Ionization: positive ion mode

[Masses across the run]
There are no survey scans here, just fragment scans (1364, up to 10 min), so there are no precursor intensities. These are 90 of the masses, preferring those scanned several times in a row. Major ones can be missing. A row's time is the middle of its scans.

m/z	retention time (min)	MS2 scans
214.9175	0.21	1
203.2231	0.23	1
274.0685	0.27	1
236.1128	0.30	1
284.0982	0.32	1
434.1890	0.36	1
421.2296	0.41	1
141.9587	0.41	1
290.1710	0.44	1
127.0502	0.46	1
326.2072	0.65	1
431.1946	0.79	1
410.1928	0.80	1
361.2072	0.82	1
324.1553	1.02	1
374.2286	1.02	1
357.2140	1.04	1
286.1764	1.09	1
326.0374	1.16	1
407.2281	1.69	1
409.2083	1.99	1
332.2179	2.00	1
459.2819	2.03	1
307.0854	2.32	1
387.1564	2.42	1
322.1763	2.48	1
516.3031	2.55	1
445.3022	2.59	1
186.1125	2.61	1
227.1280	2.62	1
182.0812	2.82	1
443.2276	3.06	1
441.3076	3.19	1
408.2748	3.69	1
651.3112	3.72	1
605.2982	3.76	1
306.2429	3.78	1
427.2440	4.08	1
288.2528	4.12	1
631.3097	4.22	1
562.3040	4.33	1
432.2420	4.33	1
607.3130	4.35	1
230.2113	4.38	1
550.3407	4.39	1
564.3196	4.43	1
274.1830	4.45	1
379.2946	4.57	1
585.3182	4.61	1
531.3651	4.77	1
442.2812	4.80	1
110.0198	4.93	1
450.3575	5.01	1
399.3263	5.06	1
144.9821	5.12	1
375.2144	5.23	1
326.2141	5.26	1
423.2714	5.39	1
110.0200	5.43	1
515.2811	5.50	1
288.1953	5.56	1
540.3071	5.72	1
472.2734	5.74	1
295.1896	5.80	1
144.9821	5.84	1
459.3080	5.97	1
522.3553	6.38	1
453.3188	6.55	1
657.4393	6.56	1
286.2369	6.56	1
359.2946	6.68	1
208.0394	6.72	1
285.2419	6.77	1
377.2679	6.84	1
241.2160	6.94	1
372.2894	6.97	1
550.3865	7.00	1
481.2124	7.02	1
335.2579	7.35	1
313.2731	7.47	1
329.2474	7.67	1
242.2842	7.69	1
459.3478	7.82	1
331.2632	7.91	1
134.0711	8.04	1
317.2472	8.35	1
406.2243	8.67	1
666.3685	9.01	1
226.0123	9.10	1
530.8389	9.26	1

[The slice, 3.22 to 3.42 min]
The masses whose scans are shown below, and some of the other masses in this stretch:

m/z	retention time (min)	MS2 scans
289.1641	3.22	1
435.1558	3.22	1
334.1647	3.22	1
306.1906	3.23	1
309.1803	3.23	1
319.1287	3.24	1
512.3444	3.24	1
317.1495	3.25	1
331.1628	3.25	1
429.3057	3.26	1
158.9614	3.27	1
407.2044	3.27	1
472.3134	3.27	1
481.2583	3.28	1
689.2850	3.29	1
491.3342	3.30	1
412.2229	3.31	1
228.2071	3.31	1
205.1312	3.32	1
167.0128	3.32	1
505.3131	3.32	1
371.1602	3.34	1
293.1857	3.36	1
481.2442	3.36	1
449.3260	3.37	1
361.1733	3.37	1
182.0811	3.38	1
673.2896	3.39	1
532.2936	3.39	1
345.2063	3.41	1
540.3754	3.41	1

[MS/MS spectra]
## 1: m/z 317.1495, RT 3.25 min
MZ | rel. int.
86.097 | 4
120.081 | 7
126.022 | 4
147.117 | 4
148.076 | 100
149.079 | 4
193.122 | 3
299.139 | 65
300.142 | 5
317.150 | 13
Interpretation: Ion formula probably C17H21N2O4+.
Fragment ions:
120.081 = C8H10N+
147.117 = C11H15+
148.076 = C9H10NO+
299.139 = C17H19N2O3+ (H2O lost)
317.150 = precursor

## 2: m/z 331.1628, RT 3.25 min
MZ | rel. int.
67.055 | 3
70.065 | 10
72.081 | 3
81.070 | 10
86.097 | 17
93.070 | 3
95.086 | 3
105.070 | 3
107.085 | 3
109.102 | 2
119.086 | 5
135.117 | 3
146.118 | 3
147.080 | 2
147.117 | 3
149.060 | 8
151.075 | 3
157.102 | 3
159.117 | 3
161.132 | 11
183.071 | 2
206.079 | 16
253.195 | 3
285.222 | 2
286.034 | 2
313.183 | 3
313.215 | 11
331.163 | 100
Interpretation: By mass alone: 161.132 C12H17+, 159.117 C12H15+, 157.102 C12H13+, 147.117 C11H15+, 146.118 C7H16NO2+, 135.117 C10H15+, 119.086 C9H11+, 109.102 C8H13+, 107.085 C8H11+, 105.070 C8H9+, 95.086 C7H11+, 93.070 C7H9+, 86.097 C5H12N+, 81.070 C6H9+, 72.081 C4H10N+, 70.065 C4H8N+, 67.055 C5H7+.

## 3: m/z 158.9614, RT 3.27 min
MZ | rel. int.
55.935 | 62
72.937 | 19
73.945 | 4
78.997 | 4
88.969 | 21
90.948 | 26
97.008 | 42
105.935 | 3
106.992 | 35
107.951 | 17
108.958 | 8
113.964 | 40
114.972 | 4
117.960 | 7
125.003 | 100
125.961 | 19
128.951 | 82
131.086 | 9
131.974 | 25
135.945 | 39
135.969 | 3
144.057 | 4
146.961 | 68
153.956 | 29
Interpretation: Reads as salt cluster ion.

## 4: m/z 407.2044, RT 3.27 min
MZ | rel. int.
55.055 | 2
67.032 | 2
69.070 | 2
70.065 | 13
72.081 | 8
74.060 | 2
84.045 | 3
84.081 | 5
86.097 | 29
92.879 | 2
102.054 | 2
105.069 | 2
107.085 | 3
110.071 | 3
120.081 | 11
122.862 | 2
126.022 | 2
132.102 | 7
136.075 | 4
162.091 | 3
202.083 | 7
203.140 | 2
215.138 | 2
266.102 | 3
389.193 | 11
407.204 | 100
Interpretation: Candidate ion formulas, none certain: C18H27N6O5+ 0.14. By mass alone: 132.102 C6H14NO2+, 120.081 C8H10N+, 110.071 C5H8N3+, 107.085 C8H11+, 105.069 C8H9+, 86.097 C5H12N+, 84.081 C5H10N+, 84.045 C4H6NO+, 74.060 C3H8NO+, 72.081 C4H10N+, 70.065 C4H8N+, 69.070 C5H9+, 55.055 C4H7+.

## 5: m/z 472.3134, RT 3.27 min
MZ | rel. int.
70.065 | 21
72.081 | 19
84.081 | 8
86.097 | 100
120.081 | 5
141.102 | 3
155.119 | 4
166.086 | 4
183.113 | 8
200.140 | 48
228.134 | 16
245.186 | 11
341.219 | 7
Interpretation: Ion C22H42N5O6+, likely [M+H]+ of C22H41N5O6; structure open.
Fragment ions:
70.065 = C4H8N+
72.081 = C4H10N+
84.081 = C5H10N+
86.097 = C5H12N+
120.081 = C8H10N+
166.086 = C9H12NO2+
183.113 = C9H15N2O2+
200.140 = C9H18N3O2+
228.134 = C10H18N3O3+
245.186 = C12H25N2O3+
341.219 = C16H29N4O4+

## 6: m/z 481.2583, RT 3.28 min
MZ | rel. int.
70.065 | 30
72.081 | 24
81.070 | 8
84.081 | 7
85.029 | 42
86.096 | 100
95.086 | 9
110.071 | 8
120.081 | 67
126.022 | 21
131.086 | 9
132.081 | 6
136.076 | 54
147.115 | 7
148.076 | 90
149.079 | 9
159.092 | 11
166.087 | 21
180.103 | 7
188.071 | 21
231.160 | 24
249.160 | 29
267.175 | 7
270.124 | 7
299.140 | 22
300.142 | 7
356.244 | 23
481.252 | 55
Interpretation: By mass alone: 166.087 C9H12NO2+, 159.092 C10H11N2+, 136.076 C8H10NO+, 132.081 C9H10N+, 131.086 C10H11+, 120.081 C8H10N+, 110.071 C5H8N3+, 95.086 C7H11+, 86.096 C5H12N+, 85.029 C4H5O2+, 84.081 C5H10N+, 81.070 C6H9+, 72.081 C4H10N+, 70.065 C4H8N+.

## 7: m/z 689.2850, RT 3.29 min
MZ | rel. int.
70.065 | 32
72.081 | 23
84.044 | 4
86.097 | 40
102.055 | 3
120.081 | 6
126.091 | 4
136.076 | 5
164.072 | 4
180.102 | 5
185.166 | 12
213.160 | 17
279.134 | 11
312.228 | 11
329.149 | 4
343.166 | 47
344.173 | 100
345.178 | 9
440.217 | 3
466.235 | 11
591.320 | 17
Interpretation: By mass alone: 136.076 C8H10NO+, 120.081 C8H10N+, 86.097 C5H12N+, 72.081 C4H10N+, 70.065 C4H8N+.

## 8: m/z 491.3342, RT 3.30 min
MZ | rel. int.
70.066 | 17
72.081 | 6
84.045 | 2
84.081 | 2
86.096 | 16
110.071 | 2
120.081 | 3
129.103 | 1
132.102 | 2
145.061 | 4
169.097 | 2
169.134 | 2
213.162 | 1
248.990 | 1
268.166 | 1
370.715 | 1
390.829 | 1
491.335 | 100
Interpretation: Candidate ion formulas, none certain: C25H43N6O4+ 0.12. By mass alone: 169.134 C9H17N2O+, 145.061 C5H9N2O3+, 132.102 C6H14NO2+, 129.103 C6H13N2O+, 120.081 C8H10N+, 110.071 C5H8N3+, 86.096 C5H12N+, 84.081 C5H10N+, 84.045 C4H6NO+, 72.081 C4H10N+, 70.066 C4H8N+.

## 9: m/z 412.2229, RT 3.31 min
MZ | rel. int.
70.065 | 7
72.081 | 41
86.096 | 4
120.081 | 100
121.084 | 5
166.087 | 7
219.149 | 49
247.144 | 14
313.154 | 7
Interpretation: Ion C23H30N3O4+, likely [M+H]+ of C23H29N3O4; structure open.
Fragment ions:
70.065 = C4H8N+
72.081 = C4H10N+
86.096 = C5H12N+
120.081 = C8H10N+
166.087 = C9H12NO2+
219.149 = C13H19N2O+
247.144 = C14H19N2O2+
313.154 = C18H21N2O3+ (C5H9NO lost)

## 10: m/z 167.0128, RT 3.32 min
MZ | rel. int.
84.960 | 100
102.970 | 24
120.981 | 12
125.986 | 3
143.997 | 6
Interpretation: Reads as inorganic or metal-containing ion.

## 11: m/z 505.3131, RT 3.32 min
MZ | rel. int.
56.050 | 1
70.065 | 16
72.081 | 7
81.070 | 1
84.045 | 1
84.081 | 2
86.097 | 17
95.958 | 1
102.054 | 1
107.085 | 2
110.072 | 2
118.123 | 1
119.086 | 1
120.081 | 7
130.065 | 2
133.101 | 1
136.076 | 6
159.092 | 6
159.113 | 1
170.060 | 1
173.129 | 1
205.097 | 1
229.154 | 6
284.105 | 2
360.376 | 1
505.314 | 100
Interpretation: By mass alone: 173.129 C8H17N2O2+, 159.113 C7H15N2O2+, 159.092 C10H11N2+, 136.076 C8H10NO+, 133.101 C10H13+, 130.065 C9H8N+, 120.081 C8H10N+, 119.086 C9H11+, 118.123 C6H16NO+, 110.072 C5H8N3+, 107.085 C8H11+, 102.054 C4H8NO2+, 86.097 C5H12N+, 84.081 C5H10N+, 84.045 C4H6NO+, 81.070 C6H9+, 72.081 C4H10N+, 70.065 C4H8N+, 56.050 C3H6N+.

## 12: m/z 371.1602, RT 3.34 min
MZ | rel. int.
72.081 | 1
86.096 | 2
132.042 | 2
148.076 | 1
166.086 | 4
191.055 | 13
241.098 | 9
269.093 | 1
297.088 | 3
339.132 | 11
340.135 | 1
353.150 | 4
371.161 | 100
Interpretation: Neutral losses: H2O to 353.150. By mass alone: 86.096 C5H12N+.

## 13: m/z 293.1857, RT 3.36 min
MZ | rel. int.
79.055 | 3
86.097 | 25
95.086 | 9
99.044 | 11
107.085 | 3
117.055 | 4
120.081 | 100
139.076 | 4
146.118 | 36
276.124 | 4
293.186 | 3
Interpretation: Ion C16H25N2O3+, likely [M+H]+ of C16H24N2O3; structure open. Likely class: Carboxylic acids and derivatives.
Fragment ions:
86.097 = C5H12N+
95.086 = C7H11+
99.044 = C5H7O2+
120.081 = C8H10N+
139.076 = C8H11O2+
146.118 = C7H16NO2+
293.186 = precursor
Possible structures for C16H24N2O3 [M+H]+ (probability):
COC(=O)C(CC(C)C)NC(=O)C(N)Cc1ccccc1 (46%)
COC(=O)C(Cc1ccccc1)NC(=O)C(N)CC(C)C (7%)
CCC(C)C(NC(=O)C(N)Cc1ccccc1)C(=O)OC (in silico) (3%)
something else (44%)

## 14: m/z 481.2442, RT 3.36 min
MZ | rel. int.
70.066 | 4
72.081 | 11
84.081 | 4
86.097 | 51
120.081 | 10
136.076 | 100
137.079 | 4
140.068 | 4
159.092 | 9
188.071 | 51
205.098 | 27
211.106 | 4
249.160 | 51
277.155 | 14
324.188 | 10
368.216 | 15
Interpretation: Ion C26H33N4O5+, likely [M+H]+ of C26H32N4O5; structure open. Likely class: Polypeptides.
Fragment ions:
70.066 = C4H8N+
72.081 = C4H10N+
84.081 = C5H10N+
86.097 = C5H12N+
120.081 = C8H10N+
136.076 = C8H10NO+
159.092 = C10H11N2+
188.071 = C11H10NO2+
205.098 = C11H13N2O2+
249.160 = C14H21N2O2+
277.155 = C15H21N2O3+
Possible structures for C26H32N4O5 [M+H]+ (probability):
CCC(C)C(NC(=O)C(N)Cc1ccc(O)cc1)C(=O)NC(Cc1c[nH]c2ccccc12)C(=O)O (49%)
CC(C)CC(NC(=O)C(N)Cc1ccc(O)cc1)C(=O)NC(Cc1c[nH]c2ccccc12)C(=O)O (6%)
something else (45%)

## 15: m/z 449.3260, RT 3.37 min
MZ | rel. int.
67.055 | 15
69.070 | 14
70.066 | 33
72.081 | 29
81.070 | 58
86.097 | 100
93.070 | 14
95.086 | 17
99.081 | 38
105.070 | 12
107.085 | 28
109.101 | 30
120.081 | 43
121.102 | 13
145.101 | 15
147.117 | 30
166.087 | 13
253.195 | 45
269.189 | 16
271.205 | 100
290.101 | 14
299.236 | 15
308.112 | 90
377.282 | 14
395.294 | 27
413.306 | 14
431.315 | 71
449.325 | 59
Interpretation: Neutral losses: H2O to 431.315, 2 H2O to 413.306, 3 H2O to 395.294. By mass alone: 166.087 C9H12NO2+, 147.117 C11H15+, 145.101 C11H13+, 121.102 C9H13+, 120.081 C8H10N+, 109.101 C8H13+, 107.085 C8H11+, 105.070 C8H9+, 99.081 C6H11O+, 95.086 C7H11+, 93.070 C7H9+, 86.097 C5H12N+, 81.070 C6H9+, 72.081 C4H10N+, 70.066 C4H8N+, 69.070 C5H9+, 67.055 C5H7+.

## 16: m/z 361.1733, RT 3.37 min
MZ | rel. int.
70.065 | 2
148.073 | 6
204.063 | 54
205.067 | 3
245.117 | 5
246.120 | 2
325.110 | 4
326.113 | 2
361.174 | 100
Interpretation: The ion is C17H26N2NaO5+. This ion alone may not settle the call.
Fragment ions:
148.073 = C7H11NNaO+
204.063 = C9H11NNaO3+
245.117 = C15H17O3+
361.174 = precursor

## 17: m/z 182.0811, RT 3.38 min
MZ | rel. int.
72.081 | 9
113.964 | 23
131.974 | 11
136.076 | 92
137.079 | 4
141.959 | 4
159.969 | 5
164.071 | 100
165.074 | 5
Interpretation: Ion C9H12NO3+, likely [M+H]+ of C9H11NO3; structure open.
Fragment ions:
136.076 = C8H10NO+ (CH2O2 lost)
164.071 = C9H10NO2+ (H2O lost)

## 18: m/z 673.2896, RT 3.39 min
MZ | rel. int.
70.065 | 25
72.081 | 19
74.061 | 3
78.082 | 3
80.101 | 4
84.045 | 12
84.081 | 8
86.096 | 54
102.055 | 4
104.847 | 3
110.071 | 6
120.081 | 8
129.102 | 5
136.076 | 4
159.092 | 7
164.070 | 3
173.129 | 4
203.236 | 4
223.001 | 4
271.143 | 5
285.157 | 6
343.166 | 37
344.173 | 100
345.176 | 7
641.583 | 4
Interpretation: By mass alone: 159.092 C10H11N2+, 120.081 C8H10N+, 110.071 C5H8N3+, 86.096 C5H12N+, 84.081 C5H10N+, 84.045 C4H6NO+, 72.081 C4H10N+, 70.065 C4H8N+.

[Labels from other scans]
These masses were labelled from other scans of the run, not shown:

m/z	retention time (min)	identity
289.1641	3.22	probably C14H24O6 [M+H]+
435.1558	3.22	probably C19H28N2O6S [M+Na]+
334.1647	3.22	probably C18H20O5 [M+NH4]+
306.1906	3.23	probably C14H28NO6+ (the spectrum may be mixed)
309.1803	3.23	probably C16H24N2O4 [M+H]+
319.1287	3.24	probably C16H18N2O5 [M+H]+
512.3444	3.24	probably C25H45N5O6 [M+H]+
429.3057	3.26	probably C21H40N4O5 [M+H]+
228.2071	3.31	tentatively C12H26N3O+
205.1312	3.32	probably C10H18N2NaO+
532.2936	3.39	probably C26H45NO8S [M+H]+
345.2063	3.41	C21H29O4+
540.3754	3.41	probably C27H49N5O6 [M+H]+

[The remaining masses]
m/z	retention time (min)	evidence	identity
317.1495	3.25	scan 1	tentatively C17H21N2O4+
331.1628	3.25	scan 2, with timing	probably [M+Na]+ of the molecule that gives 309.1803 (C16H24N2O4)
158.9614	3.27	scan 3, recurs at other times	probably a salt cluster ion (perhaps background, or a peak's tail)
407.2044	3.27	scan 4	unlabelled
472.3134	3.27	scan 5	probably C22H41N5O6 [M+H]+
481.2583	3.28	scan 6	unlabelled
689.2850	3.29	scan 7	unlabelled
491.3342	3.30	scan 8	unlabelled
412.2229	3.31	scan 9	probably C23H29N3O4 [M+H]+
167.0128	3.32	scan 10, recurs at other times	probably an inorganic or metal-containing ion (perhaps background, or a peak's tail)
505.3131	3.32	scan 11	unlabelled
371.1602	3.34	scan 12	unlabelled
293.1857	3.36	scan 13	probably C16H24N2O3 [M+H]+
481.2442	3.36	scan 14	probably C26H32N4O5 [M+H]+
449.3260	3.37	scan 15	unlabelled
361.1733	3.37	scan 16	probably C17H26N2NaO5+
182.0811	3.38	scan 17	probably C9H11NO3 [M+H]+
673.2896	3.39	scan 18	unlabelled

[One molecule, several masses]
- At 3.23 min, 2 masses probably come from one molecule, C16H24N2O4: 309.1803 [M+H]+ and 331.1628 [M+Na]+.